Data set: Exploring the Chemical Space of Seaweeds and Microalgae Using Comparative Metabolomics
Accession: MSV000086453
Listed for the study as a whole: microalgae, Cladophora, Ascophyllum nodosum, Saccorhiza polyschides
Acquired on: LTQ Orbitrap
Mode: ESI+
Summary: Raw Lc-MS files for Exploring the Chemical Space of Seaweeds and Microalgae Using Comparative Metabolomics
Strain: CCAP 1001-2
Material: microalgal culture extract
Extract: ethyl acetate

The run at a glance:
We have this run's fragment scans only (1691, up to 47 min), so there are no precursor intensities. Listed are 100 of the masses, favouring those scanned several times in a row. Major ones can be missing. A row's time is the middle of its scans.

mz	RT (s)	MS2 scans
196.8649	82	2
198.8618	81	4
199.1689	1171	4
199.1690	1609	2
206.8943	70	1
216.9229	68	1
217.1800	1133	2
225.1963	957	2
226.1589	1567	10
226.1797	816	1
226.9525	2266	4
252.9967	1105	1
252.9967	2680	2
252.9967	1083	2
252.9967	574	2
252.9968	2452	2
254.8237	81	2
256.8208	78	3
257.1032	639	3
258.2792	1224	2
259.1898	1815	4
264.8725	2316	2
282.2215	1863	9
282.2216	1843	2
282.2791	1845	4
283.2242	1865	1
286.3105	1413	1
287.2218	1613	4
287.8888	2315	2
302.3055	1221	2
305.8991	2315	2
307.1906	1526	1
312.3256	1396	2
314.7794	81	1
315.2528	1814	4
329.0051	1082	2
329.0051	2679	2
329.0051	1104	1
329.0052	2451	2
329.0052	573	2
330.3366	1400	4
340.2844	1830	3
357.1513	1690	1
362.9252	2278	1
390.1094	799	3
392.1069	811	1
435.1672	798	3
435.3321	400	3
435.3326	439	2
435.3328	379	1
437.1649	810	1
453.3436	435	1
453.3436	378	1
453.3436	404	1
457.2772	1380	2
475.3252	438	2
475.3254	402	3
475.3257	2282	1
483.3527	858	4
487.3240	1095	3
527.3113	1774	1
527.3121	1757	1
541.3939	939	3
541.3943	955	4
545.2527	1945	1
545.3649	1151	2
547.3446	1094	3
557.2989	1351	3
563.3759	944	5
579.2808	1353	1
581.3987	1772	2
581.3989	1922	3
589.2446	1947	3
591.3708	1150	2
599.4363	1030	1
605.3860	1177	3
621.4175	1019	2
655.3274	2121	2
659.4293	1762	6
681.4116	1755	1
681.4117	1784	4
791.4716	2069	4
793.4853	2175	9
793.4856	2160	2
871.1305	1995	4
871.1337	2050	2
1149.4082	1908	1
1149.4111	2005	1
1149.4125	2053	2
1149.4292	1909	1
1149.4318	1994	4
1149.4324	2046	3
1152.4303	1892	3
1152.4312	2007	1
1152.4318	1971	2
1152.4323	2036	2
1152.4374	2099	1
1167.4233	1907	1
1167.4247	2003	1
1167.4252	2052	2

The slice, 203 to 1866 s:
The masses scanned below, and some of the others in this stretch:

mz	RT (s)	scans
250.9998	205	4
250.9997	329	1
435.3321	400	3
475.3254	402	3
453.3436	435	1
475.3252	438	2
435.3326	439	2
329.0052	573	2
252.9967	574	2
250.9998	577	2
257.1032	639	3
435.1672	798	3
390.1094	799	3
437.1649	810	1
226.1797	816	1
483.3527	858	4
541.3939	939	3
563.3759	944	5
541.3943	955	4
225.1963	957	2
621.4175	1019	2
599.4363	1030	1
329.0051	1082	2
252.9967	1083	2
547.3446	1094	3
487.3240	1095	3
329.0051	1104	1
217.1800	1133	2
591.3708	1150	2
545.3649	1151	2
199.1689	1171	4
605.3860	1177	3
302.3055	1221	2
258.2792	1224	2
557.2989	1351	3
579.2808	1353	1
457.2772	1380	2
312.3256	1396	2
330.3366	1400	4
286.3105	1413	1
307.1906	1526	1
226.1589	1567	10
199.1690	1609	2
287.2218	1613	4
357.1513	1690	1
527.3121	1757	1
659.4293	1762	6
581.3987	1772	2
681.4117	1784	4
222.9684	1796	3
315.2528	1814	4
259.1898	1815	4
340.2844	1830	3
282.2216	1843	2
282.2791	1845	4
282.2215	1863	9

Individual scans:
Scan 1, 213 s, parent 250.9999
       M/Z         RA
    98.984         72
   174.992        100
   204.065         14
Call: Formula candidates: C5H8N4O4PS+ 0.10.

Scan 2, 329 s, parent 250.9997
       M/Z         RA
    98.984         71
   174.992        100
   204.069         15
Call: Ion formula C6H14Cl2O4P+; adduct and structure open. May be an in-source fragment.

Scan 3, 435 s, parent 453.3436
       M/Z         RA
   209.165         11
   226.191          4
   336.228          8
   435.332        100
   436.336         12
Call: Tentatively O=C1CCCCC(=O)NCCCCCCNC(=O)CCCCC(=O)NCCCCCCN1 (C24H44N4O4, [M+H]+). Class: Lactams.
Structure candidates for C24H44N4O4 [M+H]+, most likely first: 0.65 O=C1CCCCC(=O)NCCCCCCNC(=O)CCCCC(=O)NCCCCCCN1; 0.08 O=C1CCCCCNC(=O)CCCCCNC(=O)CCCCCNC(=O)CCCCCN1; 0.27 something else
Peak formulas, by exact mass: 209.165 = C12H21N2O+; 226.191 = C12H24N3O+; 336.228 = C18H30N3O3+; 435.332 = C24H43N4O3+

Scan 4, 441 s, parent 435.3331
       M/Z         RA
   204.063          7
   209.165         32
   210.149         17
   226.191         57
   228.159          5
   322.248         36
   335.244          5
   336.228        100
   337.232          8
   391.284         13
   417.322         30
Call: Comes out with scan 3, and the two masses fit one molecule, C24H44N4O4, as [M+H]+ there and [M+H-H2O]+ here. The ion is then C24H43N4O3+.
Peak formulas, by exact mass: 209.165 = C12H21N2O+; 210.149 = C12H20NO2+; 226.191 = C12H24N3O+; 228.159 = C12H22NO3+; 322.248 = C18H32N3O2+; 335.244 = C18H31N4O2+; 336.228 = C18H30N3O3+; 417.322 = C24H41N4O2+

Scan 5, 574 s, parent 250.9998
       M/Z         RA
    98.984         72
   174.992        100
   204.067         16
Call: Ion formula C6H14Cl2O4P+; adduct and structure open. May be an in-source fragment.

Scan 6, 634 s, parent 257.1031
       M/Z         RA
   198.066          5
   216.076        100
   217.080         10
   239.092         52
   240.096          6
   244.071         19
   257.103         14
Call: Ion formula C13H13N4O2+; adduct and structure open.
Peak formulas, by exact mass: 198.066 = C11H8N3O+; 216.076 = C11H10N3O2+; 239.092 = C13H11N4O+; 257.103 = precursor

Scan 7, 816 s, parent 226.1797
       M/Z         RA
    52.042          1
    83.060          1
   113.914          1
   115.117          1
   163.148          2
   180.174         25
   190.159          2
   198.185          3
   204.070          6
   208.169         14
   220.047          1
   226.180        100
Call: Tentative composition C13H24NO2+. This spectrum alone may not be enough to confirm it.
Peak formulas, by exact mass: 163.148 = C12H19+; 180.174 = C12H22N+; 190.159 = C13H20N+; 198.185 = C12H24NO+; 208.169 = C13H22NO+; 226.180 = precursor

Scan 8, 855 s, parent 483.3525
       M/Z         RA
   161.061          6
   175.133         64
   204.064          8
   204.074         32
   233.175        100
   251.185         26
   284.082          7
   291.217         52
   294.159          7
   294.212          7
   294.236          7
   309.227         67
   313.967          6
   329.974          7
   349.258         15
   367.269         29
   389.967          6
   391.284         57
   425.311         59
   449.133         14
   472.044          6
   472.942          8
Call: Tentatively PPG (8), CC(O)COC(C)COC(C)COC(C)COC(C)COC(C)COC(C)COC(C)CO (C24H50O9, [M+H]+). Class: Organooxygen compounds.
Structure candidates for C24H50O9 [M+H]+, most likely first: 0.63 PPG (8), CC(O)COC(C)COC(C)COC(C)COC(C)COC(C)COC(C)COC(C)CO; 0.06 OCCCOCCCOCCCOCCCOCCCOCCCOCCCOCCCO; 0.31 something else
Peak formulas, by exact mass: 175.133 = C9H19O3+; 233.175 = C12H25O4+; 251.185 = C12H27O5+; 291.217 = C15H31O5+; 309.227 = C15H33O6+; 349.258 = C18H37O6+; 367.269 = C18H39O7+; 425.311 = C21H45O8+

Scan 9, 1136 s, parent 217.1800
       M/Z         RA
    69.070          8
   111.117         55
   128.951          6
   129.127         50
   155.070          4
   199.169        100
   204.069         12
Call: Ion C12H25O3+, likely [M+H]+ of C12H24O3; structure open.
Structure candidates for C12H24O3 [M+H]+, most likely first: 0.10 CC(C)C(=O)OCC(C)(C)C(O)C(C)C; 0.03 3-hydroxy-2,4,4-trimethylpentyl 2-methylpropanoate, CC(C)C(=O)OCC(C)C(O)C(C)(C)C; 0.87 something else
Peak formulas, by exact mass: 69.070 = C5H9+; 111.117 = C8H15+; 129.127 = C8H17O+; 199.169 = C12H23O2+

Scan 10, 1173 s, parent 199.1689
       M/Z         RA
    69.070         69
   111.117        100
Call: Ion formula C12H23O2+; adduct and structure open.
Peak formulas, by exact mass: 69.070 = C5H9+; 111.117 = C8H15+

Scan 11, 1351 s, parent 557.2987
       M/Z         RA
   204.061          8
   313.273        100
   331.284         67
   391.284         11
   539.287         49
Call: Tentatively the lipid SQMG 16:0 (C25H48O11S, [M+H]+).
Peak formulas, by exact mass: 313.273 = C19H37O3+; 331.284 = C19H39O4+; 391.284 = C24H39O4+; 539.287 = C25H47O10S+

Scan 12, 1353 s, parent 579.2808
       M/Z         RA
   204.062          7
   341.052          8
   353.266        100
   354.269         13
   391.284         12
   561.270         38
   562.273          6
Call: Comes out with scan 11, and together they fit one molecule, C25H48O11S, as [M+H]+ there and [M+Na]+ here. Tentatively the lipid SQMG 16:0 (C25H48O11S, [M+Na]+).
Peak formulas, by exact mass: 341.052 = C9H18NaO10S+; 353.266 = C19H38NaO4+; 391.284 = C24H39O4+; 561.270 = C25H46NaO10S+

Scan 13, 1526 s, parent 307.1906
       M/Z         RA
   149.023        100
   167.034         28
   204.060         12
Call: Formula candidates: C18H27O4+ 0.91. If right, neutral C18H26O4, [M+H]+. If C18H27O4+: peaks explained: 167.034 C8H7O4+, 149.023 C8H5O3+.

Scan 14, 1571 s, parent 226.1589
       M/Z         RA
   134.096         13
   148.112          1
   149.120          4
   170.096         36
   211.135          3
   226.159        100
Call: Ion formula C16H20N+; adduct and structure open. Class: Benzene and substituted derivatives.
Peak formulas, by exact mass: 134.096 = C9H12N+; 148.112 = C10H14N+; 170.096 = C12H12N+; 226.159 = precursor

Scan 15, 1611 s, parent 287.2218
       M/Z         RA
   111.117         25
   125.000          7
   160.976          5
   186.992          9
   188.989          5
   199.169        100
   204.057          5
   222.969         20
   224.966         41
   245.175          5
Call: Ion C16H31O4+, likely [M+H]+ of C16H30O4; structure open.
Structure candidates for C16H30O4 [M+H]+, most likely first: 0.19 2,2,4-Trimethyl-1,3-pentadienol diisobutyrate, CC(C)C(=O)OCC(C)(C)C(OC(=O)C(C)C)C(C)C; 0.04 CCCOC(=O)C(C)(C)CCC(C)(C)C(=O)OCCC (in silico); 0.03 dipropyl 2-(2-methylpropyl)-2-propan-2-ylpropanedioate, CCCOC(=O)C(CC(C)C)(C(=O)OCCC)C(C)C; 0.74 something else
Peak formulas, by exact mass: 111.117 = C8H15+; 199.169 = C12H23O2+; 245.175 = C13H25O4+

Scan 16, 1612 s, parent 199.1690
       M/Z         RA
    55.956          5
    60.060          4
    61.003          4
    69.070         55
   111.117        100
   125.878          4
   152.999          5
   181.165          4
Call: Tentative composition C12H23O2+.
Peak formulas, by exact mass: 69.070 = C5H9+; 111.117 = C8H15+

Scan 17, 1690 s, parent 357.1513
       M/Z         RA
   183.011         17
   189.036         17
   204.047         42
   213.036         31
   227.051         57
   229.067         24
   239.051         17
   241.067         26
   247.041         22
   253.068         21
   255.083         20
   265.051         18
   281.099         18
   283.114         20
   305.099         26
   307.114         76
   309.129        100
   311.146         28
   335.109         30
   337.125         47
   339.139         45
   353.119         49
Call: Neutral losses: CH2O2 to 311.146.

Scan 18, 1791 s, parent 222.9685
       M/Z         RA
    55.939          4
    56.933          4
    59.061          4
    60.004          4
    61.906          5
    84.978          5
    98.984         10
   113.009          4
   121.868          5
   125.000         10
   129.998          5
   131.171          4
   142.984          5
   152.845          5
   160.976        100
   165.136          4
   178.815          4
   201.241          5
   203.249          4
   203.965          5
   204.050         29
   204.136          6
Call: Tentatively Bis(2-chloroethyl) phosphate, O=P(O)(OCCCl)OCCCl (C4H9Cl2O4P, [M+H]+). Class: Organic phosphoric acids and derivatives. This scan alone may not settle the call.
Structure candidates for C4H9Cl2O4P [M+H]+, most likely first: 0.66 Bis(2-chloroethyl) phosphate, O=P(O)(OCCCl)OCCCl; 0.34 something else

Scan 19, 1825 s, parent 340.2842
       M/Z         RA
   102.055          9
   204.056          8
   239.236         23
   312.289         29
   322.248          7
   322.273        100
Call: [M+H]+ of C20H37NO3; a weak lead is C16-HSL, CCCCCCCCCCCCCCCC(=O)NC1CCOC1=O or something close to it.
Peak formulas, by exact mass: 102.055 = C4H8NO2+; 239.236 = C16H31O+; 312.289 = C19H38NO2+; 322.273 = C20H36NO2+

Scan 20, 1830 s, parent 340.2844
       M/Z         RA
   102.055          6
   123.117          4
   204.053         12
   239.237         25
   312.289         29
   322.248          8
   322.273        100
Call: [M+H]+ of C20H37NO3; a weak lead is C16-HSL, CCCCCCCCCCCCCCCC(=O)NC1CCOC1=O or something close to it.
Peak formulas, by exact mass: 102.055 = C4H8NO2+; 123.117 = C9H15+; 239.237 = C16H31O+; 312.289 = C19H38NO2+; 322.273 = C20H36NO2+

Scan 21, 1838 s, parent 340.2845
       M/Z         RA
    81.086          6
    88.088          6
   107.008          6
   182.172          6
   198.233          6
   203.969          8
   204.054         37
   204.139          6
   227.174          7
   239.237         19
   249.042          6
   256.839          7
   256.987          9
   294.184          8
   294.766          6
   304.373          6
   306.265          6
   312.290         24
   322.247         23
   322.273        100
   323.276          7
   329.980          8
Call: Ion formula C20H38NO3+; adduct and structure open.
Peak formulas, by exact mass: 239.237 = C16H31O+; 312.290 = C19H38NO2+; 322.273 = C20H36NO2+

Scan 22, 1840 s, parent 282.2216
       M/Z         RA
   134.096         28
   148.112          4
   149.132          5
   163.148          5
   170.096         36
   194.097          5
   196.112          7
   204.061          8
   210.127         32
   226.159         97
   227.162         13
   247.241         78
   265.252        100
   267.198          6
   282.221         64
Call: Ion C20H28N+, likely [M+H]+ of C20H27N; structure open. Class: Benzene and substituted derivatives.
Peak formulas, by exact mass: 134.096 = C9H12N+; 148.112 = C10H14N+; 149.132 = C11H17+; 163.148 = C12H19+; 170.096 = C12H12N+; 196.112 = C14H14N+; 210.127 = C15H16N+; 226.159 = C16H20N+; 282.221 = precursor

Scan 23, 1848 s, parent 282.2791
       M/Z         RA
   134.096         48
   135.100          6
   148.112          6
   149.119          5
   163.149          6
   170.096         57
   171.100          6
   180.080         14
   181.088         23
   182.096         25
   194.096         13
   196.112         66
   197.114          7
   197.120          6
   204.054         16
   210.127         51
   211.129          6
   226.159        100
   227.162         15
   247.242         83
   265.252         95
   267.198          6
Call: Ion formula C18H36NO+; adduct and structure open. This scan alone may not settle the call. Much of the strong signal is not assigned to this ion.

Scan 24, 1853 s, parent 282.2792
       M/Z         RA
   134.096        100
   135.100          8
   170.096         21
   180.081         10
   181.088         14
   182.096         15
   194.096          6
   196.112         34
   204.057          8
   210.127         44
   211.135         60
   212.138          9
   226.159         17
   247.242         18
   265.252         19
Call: Tentative composition C18H36NO+. Much of the strong signal is not assigned to this ion.

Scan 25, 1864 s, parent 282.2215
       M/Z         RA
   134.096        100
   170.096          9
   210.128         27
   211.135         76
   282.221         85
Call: Tentatively N-phenyl-4-(2,4,4-trimethylpentan-2-yl)aniline, CC(C)(C)CC(C)(C)c1ccc(Nc2ccccc2)cc1 (C20H27N, [M+H]+). Class: Benzene and substituted derivatives.
Structure candidates for C20H27N [M+H]+, most likely first: 0.56 N-phenyl-4-(2,4,4-trimethylpentan-2-yl)aniline, CC(C)(C)CC(C)(C)c1ccc(Nc2ccccc2)cc1; 0.10 DBDPA, CC(C)(C)c1ccc(Nc2ccc(C(C)(C)C)cc2)cc1; 0.06 4-(2-methylheptan-2-yl)-N-phenylaniline, CCCCCC(C)(C)c1ccc(Nc2ccccc2)cc1; 0.28 something else
Peak formulas, by exact mass: 134.096 = C9H12N+; 170.096 = C12H12N+; 210.128 = C15H16N+; 211.135 = C15H17N+•; 282.221 = precursor

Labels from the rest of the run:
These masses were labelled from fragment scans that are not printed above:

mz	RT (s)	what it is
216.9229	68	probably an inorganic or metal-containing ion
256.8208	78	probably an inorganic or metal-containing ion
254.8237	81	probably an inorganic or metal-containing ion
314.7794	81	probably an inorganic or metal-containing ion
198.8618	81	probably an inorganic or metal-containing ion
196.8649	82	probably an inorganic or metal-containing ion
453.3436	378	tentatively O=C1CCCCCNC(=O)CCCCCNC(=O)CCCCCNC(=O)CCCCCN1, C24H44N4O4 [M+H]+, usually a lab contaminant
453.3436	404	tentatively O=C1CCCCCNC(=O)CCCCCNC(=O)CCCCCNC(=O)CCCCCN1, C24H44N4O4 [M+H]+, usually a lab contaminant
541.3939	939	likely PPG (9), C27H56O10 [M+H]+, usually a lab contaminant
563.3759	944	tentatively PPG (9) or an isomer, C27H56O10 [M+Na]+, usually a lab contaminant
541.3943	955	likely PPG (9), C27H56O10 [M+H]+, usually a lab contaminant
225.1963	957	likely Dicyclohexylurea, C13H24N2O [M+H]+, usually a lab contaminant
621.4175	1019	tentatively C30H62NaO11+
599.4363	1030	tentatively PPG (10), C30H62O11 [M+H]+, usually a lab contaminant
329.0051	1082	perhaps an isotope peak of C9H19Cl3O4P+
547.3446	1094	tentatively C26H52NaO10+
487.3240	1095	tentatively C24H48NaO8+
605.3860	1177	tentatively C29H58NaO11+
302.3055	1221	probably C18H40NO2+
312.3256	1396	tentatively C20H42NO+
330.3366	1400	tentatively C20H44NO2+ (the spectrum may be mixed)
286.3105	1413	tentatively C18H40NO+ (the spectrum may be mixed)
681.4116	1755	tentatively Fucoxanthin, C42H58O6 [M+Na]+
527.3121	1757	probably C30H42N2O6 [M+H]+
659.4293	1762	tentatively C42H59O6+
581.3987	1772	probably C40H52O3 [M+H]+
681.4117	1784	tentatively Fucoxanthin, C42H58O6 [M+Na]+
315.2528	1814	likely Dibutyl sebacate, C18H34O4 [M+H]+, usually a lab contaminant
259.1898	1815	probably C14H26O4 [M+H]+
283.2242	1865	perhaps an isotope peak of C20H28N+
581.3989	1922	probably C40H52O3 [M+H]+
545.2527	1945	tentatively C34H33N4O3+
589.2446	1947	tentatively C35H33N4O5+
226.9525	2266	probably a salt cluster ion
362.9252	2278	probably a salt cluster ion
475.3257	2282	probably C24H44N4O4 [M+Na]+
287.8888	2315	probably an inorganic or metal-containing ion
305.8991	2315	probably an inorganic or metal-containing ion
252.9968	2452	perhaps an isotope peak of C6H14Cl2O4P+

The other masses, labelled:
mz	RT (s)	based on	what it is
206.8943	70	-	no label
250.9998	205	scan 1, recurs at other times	no label (perhaps background, or a peak's tail)
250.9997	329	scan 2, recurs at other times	probably C6H14Cl2O4P+ (perhaps background, or a peak's tail)
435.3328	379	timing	probably [M+H-H2O]+ of the molecule that gives 453.3436 (tentatively O=C1CCCCCNC(=O)CCCCCNC(=O)CCCCCNC(=O)CCCCCN1), usually a lab contaminant
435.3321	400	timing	probably [M+H-H2O]+ of the molecule that gives 453.3436 (tentatively O=C1CCCCCNC(=O)CCCCCNC(=O)CCCCCNC(=O)CCCCCN1), usually a lab contaminant
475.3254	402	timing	probably [M+Na]+ of the molecule that gives 453.3436 (tentatively O=C1CCCCCNC(=O)CCCCCNC(=O)CCCCCNC(=O)CCCCCN1), usually a lab contaminant
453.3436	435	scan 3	tentatively O=C1CCCCC(=O)NCCCCCCNC(=O)CCCCC(=O)NCCCCCCN1, C24H44N4O4 [M+H]+, usually a lab contaminant
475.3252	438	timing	probably [M+Na]+ of the molecule that gives 453.3436 (tentatively O=C1CCCCC(=O)NCCCCCCNC(=O)CCCCC(=O)NCCCCCCN1), usually a lab contaminant
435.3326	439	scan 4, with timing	probably [M+H-H2O]+ of the molecule that gives 453.3436 (tentatively O=C1CCCCC(=O)NCCCCCCNC(=O)CCCCC(=O)NCCCCCCN1), usually a lab contaminant
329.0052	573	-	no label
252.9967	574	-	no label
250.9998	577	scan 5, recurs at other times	probably C6H14Cl2O4P+ (perhaps background, or a peak's tail)
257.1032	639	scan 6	C13H13N4O2+
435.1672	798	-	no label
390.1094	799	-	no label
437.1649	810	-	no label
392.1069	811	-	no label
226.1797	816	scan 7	tentatively C13H24NO2+
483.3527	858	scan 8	tentatively PPG (8), C24H50O9 [M+H]+, usually a lab contaminant
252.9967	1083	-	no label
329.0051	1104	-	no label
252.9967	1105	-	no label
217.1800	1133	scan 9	probably C12H24O3 [M+H]+
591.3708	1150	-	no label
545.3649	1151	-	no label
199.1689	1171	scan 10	C12H23O2+
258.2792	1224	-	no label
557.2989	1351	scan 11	tentatively SQMG 16:0, C25H48O11S [M+H]+
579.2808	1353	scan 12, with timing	probably [M+Na]+ of the molecule that gives 557.2989 (tentatively SQMG 16:0)
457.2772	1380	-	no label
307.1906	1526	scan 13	no label
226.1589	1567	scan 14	C16H20N+
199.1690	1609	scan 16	tentatively C12H23O2+
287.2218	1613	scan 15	probably C16H30O4 [M+H]+
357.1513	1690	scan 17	no label
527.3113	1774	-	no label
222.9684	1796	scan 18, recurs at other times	tentatively Bis(2-chloroethyl) phosphate, C4H9Cl2O4P [M+H]+, usually a lab contaminant (perhaps background, or a peak's tail)
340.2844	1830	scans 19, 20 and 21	tentatively C16-HSL or an isomer, C20H37NO3 [M+H]+
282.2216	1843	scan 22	probably C20H27N [M+H]+
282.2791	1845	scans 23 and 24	probably C18H36NO+ (the spectrum may be mixed)
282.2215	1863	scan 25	tentatively N-phenyl-4-(2,4,4-trimethylpentan-2-yl)aniline, C20H27N [M+H]+, usually a lab contaminant
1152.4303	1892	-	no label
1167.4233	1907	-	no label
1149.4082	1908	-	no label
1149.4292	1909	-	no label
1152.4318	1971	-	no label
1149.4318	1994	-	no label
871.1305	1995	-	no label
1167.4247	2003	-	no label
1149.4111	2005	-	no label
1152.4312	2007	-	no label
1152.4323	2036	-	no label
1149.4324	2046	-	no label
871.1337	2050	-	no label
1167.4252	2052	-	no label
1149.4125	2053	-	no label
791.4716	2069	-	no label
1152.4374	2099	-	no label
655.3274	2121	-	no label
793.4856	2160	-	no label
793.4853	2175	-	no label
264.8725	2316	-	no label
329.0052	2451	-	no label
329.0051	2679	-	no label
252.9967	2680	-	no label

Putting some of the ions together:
- At 378 s, 2 masses probably come from one molecule, tentatively O=C1CCCCCNC(=O)CCCCCNC(=O)CCCCCNC(=O)CCCCCN1 (C24H44N4O4), usually a lab contaminant: 453.3436 [M+H]+ and 435.3328 [M+H-H2O]+.
- At 404 s, 3 masses probably come from one molecule, tentatively O=C1CCCCCNC(=O)CCCCCNC(=O)CCCCCNC(=O)CCCCCN1 (C24H44N4O4), usually a lab contaminant: 453.3436 [M+H]+, 475.3254 [M+Na]+ and 435.3321 [M+H-H2O]+.
- At 435 s, 3 masses probably come from one molecule, tentatively O=C1CCCCC(=O)NCCCCCCNC(=O)CCCCC(=O)NCCCCCCN1 (C24H44N4O4), usually a lab contaminant: 453.3436 [M+H]+, 475.3252 [M+Na]+ and 435.3326 [M+H-H2O]+.
- At 1351 s, 2 masses probably come from one molecule, tentatively SQMG 16:0 (C25H48O11S): 557.2989 [M+H]+ and 579.2808 [M+Na]+.